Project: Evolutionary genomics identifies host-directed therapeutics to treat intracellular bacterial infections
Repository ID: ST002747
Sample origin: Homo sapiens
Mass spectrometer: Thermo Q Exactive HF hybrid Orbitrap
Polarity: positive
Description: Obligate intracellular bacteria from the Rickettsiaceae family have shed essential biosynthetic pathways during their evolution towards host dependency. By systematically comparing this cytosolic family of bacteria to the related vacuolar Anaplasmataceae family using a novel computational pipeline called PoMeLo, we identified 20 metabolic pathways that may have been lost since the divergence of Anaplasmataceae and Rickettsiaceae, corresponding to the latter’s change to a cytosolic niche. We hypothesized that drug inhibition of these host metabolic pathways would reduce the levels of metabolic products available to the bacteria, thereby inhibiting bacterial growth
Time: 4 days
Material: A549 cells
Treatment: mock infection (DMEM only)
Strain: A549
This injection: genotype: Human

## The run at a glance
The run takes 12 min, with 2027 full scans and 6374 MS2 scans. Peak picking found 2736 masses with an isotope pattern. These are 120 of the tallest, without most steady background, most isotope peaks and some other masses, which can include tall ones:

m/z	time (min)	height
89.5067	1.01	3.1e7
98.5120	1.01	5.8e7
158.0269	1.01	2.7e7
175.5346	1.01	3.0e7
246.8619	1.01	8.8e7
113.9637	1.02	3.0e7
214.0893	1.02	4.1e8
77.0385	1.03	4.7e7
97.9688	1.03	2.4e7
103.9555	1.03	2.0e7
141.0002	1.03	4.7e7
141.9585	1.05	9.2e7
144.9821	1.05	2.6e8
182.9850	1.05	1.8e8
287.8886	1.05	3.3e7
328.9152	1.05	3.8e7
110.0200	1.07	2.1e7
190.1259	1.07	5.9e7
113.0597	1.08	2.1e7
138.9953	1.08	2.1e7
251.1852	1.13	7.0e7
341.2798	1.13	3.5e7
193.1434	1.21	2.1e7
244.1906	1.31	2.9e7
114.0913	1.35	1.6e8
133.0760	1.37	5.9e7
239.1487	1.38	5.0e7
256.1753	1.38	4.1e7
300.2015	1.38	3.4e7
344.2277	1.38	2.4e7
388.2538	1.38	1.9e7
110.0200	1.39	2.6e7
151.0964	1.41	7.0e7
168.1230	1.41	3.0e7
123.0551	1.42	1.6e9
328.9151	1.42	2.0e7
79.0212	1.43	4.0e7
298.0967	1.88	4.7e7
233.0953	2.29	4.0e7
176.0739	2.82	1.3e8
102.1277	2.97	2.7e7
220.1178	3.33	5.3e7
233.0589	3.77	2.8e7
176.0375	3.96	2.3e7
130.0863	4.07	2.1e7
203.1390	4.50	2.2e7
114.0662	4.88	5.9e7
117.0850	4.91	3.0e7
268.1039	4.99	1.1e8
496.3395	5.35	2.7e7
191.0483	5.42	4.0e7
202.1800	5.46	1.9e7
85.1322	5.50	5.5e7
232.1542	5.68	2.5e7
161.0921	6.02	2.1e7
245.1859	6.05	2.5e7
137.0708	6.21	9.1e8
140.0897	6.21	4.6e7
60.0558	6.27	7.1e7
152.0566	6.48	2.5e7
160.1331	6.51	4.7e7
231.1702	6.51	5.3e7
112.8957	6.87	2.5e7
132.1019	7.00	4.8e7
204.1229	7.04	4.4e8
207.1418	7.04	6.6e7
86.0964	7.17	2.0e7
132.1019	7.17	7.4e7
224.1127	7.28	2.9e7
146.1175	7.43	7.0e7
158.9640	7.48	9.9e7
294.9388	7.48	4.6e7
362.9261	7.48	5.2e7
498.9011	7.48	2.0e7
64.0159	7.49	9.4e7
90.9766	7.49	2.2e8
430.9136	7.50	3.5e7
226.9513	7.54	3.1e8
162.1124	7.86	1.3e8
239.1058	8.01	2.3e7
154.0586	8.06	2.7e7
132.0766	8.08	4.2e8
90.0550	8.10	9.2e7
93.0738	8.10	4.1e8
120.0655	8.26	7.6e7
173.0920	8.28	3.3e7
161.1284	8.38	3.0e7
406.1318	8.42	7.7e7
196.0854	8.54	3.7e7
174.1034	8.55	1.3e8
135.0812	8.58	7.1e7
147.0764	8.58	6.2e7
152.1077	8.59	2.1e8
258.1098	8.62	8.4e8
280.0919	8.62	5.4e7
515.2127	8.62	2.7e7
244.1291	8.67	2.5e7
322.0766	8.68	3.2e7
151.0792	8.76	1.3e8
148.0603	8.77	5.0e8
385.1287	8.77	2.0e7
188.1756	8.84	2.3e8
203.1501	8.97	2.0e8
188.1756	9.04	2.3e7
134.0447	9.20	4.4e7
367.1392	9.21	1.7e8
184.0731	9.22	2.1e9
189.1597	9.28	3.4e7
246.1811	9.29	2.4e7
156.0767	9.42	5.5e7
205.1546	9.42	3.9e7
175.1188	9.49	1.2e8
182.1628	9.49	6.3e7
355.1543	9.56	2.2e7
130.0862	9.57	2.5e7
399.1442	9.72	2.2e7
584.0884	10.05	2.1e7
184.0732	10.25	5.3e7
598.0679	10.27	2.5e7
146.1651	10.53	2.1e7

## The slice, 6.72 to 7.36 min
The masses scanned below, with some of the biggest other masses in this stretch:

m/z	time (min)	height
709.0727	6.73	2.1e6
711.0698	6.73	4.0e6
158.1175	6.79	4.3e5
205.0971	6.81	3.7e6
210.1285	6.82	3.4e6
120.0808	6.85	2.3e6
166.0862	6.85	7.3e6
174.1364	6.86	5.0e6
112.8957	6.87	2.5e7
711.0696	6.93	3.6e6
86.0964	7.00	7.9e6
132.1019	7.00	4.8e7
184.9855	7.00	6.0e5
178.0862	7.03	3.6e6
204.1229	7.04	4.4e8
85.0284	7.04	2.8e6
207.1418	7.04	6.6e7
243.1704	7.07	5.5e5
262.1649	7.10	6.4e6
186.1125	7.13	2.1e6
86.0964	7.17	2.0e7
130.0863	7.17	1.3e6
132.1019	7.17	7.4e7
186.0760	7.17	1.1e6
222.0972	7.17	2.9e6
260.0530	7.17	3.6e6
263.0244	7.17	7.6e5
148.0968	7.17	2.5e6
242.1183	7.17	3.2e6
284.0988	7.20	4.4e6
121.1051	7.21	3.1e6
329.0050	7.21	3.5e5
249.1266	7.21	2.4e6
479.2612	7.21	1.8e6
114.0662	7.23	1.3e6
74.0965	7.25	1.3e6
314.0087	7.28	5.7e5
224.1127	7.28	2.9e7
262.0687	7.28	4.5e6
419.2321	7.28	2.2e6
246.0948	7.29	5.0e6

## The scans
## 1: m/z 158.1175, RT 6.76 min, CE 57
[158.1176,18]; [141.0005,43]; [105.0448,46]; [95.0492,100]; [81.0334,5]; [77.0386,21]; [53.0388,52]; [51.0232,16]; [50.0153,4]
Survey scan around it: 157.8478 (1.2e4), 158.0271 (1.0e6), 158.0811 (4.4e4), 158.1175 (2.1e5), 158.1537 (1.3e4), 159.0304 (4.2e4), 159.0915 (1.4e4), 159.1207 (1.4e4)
Assigned product ions: 95.0492 C6H7O+, 77.0386 C6H5+, 53.0388 C4H5+, 51.0232 C4H3+. Ion formula C8H16NO2+; adduct and structure open. (p = 0.98)

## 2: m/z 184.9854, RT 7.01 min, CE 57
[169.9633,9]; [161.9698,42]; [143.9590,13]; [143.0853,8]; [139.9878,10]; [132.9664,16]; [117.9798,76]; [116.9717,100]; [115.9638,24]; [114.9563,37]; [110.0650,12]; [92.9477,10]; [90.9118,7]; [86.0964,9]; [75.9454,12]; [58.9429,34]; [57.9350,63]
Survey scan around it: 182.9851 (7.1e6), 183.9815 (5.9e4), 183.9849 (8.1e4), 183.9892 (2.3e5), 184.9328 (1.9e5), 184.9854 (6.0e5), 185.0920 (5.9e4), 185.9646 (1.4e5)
Likely inorganic or metal-containing ion. (p = 0.65)

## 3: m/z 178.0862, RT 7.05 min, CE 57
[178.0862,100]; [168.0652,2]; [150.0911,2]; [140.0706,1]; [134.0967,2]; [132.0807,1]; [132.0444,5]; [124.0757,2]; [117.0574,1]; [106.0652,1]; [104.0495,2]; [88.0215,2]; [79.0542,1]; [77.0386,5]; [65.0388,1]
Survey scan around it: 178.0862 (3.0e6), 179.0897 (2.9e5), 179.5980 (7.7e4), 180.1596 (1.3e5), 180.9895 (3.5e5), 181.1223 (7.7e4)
Ion formula C10H12NO2+; adduct and structure open. (p = 0.95)

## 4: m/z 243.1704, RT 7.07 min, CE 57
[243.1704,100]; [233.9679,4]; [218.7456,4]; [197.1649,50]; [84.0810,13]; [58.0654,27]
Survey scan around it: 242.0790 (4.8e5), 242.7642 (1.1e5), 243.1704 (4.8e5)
Assigned product ions: 197.1649 C11H21N2O+, 84.0810 C5H10N+, 58.0654 C3H8N+. Ion C12H23N2O3+, likely [M+H]+ of C12H22N2O3; structure open. (p = 0.91)

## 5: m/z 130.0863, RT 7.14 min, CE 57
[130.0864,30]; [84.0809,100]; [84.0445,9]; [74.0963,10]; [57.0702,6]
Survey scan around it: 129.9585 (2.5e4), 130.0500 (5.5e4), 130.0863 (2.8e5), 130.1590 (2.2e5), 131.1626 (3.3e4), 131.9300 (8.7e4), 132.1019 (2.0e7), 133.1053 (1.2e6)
Ion C6H12NO2+, likely [M+H]+ of C6H11NO2; structure open. (p = 1.00). Likely class: Carboxylic acids and derivatives.
Possible structures for C6H11NO2 [M+H]+ (probability): 10% Pipecolic acid, O=C(O)C1CCCCN1; 90% something else

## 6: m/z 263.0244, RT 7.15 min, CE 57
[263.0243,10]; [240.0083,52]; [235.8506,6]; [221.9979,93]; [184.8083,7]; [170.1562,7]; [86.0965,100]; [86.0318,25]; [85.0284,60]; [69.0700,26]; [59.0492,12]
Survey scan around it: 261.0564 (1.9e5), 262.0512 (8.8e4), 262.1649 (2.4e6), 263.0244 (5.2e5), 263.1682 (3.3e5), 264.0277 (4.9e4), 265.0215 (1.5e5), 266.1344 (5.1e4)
By mass alone: 59.0492 C3H7O+.

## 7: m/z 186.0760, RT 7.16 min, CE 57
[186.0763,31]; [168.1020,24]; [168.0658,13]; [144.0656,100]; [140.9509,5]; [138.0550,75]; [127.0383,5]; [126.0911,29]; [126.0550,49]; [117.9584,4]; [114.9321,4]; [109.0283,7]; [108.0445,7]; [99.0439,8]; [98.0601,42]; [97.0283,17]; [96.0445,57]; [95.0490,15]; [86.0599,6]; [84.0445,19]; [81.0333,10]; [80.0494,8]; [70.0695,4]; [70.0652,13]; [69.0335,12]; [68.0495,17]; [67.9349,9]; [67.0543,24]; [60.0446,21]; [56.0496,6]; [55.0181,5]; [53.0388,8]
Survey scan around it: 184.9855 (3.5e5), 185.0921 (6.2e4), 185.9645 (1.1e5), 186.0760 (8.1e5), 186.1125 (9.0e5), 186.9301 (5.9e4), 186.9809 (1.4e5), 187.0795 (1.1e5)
Fragments: 144.0656 C6H10NO3+, 138.0550 C7H8NO2+, 126.0550 C6H8NO2+, 96.0445 C5H6NO+. Ion formula C8H12NO4+; adduct and structure open. Possibly formed in the source. (p = 1.00)

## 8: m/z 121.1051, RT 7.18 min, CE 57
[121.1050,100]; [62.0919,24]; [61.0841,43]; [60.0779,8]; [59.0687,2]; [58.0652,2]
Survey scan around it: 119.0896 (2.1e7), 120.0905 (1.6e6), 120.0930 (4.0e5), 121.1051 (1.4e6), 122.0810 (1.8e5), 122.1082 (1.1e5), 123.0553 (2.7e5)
Losses from the precursor: C2H4O2 to 61.0841.

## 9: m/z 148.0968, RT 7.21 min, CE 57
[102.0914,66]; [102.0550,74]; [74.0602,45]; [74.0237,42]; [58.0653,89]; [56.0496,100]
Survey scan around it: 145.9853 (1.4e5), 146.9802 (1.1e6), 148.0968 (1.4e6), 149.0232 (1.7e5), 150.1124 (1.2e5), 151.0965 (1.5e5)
Assigned product ions: 102.0914 C5H12NO+, 102.0550 C4H8NO2+, 58.0653 C3H8N+, 56.0496 C3H6N+. Ion formula C6H14NO3+; adduct and structure open. (p = 1.00) Likely class: Carboxylic acids and derivatives.

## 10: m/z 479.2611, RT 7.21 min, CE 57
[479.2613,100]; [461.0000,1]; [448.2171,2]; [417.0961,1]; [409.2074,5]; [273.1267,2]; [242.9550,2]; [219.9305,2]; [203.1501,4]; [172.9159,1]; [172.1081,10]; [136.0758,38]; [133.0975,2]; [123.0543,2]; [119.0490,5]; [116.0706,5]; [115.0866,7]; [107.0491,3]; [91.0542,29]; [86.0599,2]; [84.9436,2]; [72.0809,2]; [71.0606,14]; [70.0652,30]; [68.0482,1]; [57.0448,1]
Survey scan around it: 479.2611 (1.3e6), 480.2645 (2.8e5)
Ion C22H35N6O6+, likely [M+H]+ of C22H34N6O6; structure open. (p = 0.98)

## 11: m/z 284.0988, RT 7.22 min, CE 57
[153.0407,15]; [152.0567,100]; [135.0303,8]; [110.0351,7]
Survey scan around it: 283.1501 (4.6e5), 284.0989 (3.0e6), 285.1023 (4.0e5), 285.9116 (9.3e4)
Fragments: 153.0407 C5H5N4O2+, 152.0567 C5H6N5O+, 135.0303 C5H3N4O+, 110.0351 C4H4N3O+. Ion C10H14N5O5+, likely [M+H]+ of C10H13N5O5; structure open. (p = 1.00). Likely class: Purine nucleosides.
Possible structures for C10H13N5O5 [M+H]+ (probability): 43% Guanosine, Nc1nc2c(ncn2C2OC(CO)C(O)C2O)c(=O)[nH]1; 57% something else

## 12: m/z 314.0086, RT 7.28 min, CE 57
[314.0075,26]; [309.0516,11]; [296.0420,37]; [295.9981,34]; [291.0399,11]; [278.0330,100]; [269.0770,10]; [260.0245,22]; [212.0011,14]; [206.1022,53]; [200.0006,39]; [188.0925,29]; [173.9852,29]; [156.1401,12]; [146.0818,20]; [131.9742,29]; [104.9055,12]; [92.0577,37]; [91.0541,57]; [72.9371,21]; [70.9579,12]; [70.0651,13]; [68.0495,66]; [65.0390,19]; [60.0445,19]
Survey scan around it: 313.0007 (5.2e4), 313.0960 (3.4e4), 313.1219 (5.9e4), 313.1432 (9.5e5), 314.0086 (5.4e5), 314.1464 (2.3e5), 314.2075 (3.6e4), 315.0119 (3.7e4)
Losses from the precursor: H2O to 295.9981, HCl to 278.0330. By mass alone: 91.0541 C7H7+, 70.0651 C4H8N+, 68.0495 C4H6N+, 65.0390 C5H5+, 60.0445 C2H6NO+.

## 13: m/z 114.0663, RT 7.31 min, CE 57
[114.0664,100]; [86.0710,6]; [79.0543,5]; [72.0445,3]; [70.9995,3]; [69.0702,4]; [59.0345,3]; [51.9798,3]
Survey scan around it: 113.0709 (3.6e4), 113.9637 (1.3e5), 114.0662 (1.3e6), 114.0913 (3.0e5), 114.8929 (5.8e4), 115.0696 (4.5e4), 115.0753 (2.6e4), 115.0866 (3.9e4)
Ion formula C4H8N3O+; adduct and structure open. A better scan would help confirm this.

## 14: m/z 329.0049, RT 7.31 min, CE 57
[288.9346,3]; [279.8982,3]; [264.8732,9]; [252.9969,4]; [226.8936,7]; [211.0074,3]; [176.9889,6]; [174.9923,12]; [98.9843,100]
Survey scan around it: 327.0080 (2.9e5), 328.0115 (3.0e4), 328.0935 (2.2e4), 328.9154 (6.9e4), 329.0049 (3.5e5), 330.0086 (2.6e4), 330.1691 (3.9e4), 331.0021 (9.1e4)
Likely inorganic or metal-containing ion. (p = 0.80)

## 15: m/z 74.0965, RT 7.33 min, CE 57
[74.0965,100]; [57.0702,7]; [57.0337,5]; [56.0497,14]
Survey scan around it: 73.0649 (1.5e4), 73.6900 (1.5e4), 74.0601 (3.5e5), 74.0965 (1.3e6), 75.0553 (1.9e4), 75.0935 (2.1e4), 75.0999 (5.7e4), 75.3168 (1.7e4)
Best ion formula, uncertain: C4H12N+.

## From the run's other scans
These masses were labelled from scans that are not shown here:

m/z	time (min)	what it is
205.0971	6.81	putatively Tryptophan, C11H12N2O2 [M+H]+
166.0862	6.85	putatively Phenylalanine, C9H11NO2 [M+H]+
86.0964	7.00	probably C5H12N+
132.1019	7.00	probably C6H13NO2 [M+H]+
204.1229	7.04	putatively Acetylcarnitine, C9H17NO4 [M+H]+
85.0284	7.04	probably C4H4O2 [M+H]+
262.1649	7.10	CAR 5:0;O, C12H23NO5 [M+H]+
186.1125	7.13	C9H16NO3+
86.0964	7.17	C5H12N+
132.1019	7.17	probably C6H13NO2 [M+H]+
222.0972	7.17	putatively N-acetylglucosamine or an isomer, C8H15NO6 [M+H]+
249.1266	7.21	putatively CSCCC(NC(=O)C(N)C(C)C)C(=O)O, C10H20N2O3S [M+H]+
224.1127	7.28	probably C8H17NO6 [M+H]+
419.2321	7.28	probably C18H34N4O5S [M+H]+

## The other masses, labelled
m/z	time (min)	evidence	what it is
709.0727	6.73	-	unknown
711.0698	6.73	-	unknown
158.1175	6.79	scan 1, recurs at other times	C8H16NO2+ (perhaps background, or a peak's tail)
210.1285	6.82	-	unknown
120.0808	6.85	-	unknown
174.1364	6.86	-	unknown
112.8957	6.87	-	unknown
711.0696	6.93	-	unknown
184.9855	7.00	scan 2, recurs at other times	probably an inorganic or metal-containing ion (perhaps background, or a peak's tail)
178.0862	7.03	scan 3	C10H12NO2+
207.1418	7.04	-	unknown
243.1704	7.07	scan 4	probably C12H22N2O3 [M+H]+
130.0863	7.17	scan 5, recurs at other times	probably C6H11NO2 [M+H]+ (perhaps background, or a peak's tail)
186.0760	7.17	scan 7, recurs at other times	C8H12NO4+ (perhaps background, or a peak's tail)
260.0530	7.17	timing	probably [M+K]+ of the molecule that gives 222.0972 (putatively N-acetylglucosamine or an isomer)
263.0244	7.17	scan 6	unknown
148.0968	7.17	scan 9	C6H14NO3+
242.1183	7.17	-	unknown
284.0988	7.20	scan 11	probably C10H13N5O5 [M+H]+
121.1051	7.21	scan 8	unknown
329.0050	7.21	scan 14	probably an inorganic or metal-containing ion
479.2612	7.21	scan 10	probably C22H34N6O6 [M+H]+
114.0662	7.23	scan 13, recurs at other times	probably C4H8N3O+ (perhaps background, or a peak's tail)
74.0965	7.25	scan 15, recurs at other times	tentatively C4H12N+ (perhaps background, or a peak's tail)
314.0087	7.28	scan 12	unknown
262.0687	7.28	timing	probably [M+K]+ of the molecule that gives 224.1127 (C8H17NO6)
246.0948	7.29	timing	probably [M+Na]+ of the molecule that gives 224.1127 (C8H17NO6)

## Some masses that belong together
- At 7.17 min, 2 masses probably come from one molecule, putatively N-acetylglucosamine or an isomer (C8H15NO6): 222.0972 [M+H]+ and 260.0530 [M+K]+.
- At 7.28 min, 3 masses probably come from one molecule, C8H17NO6: 224.1127 [M+H]+, 246.0948 [M+Na]+ and 262.0687 [M+K]+.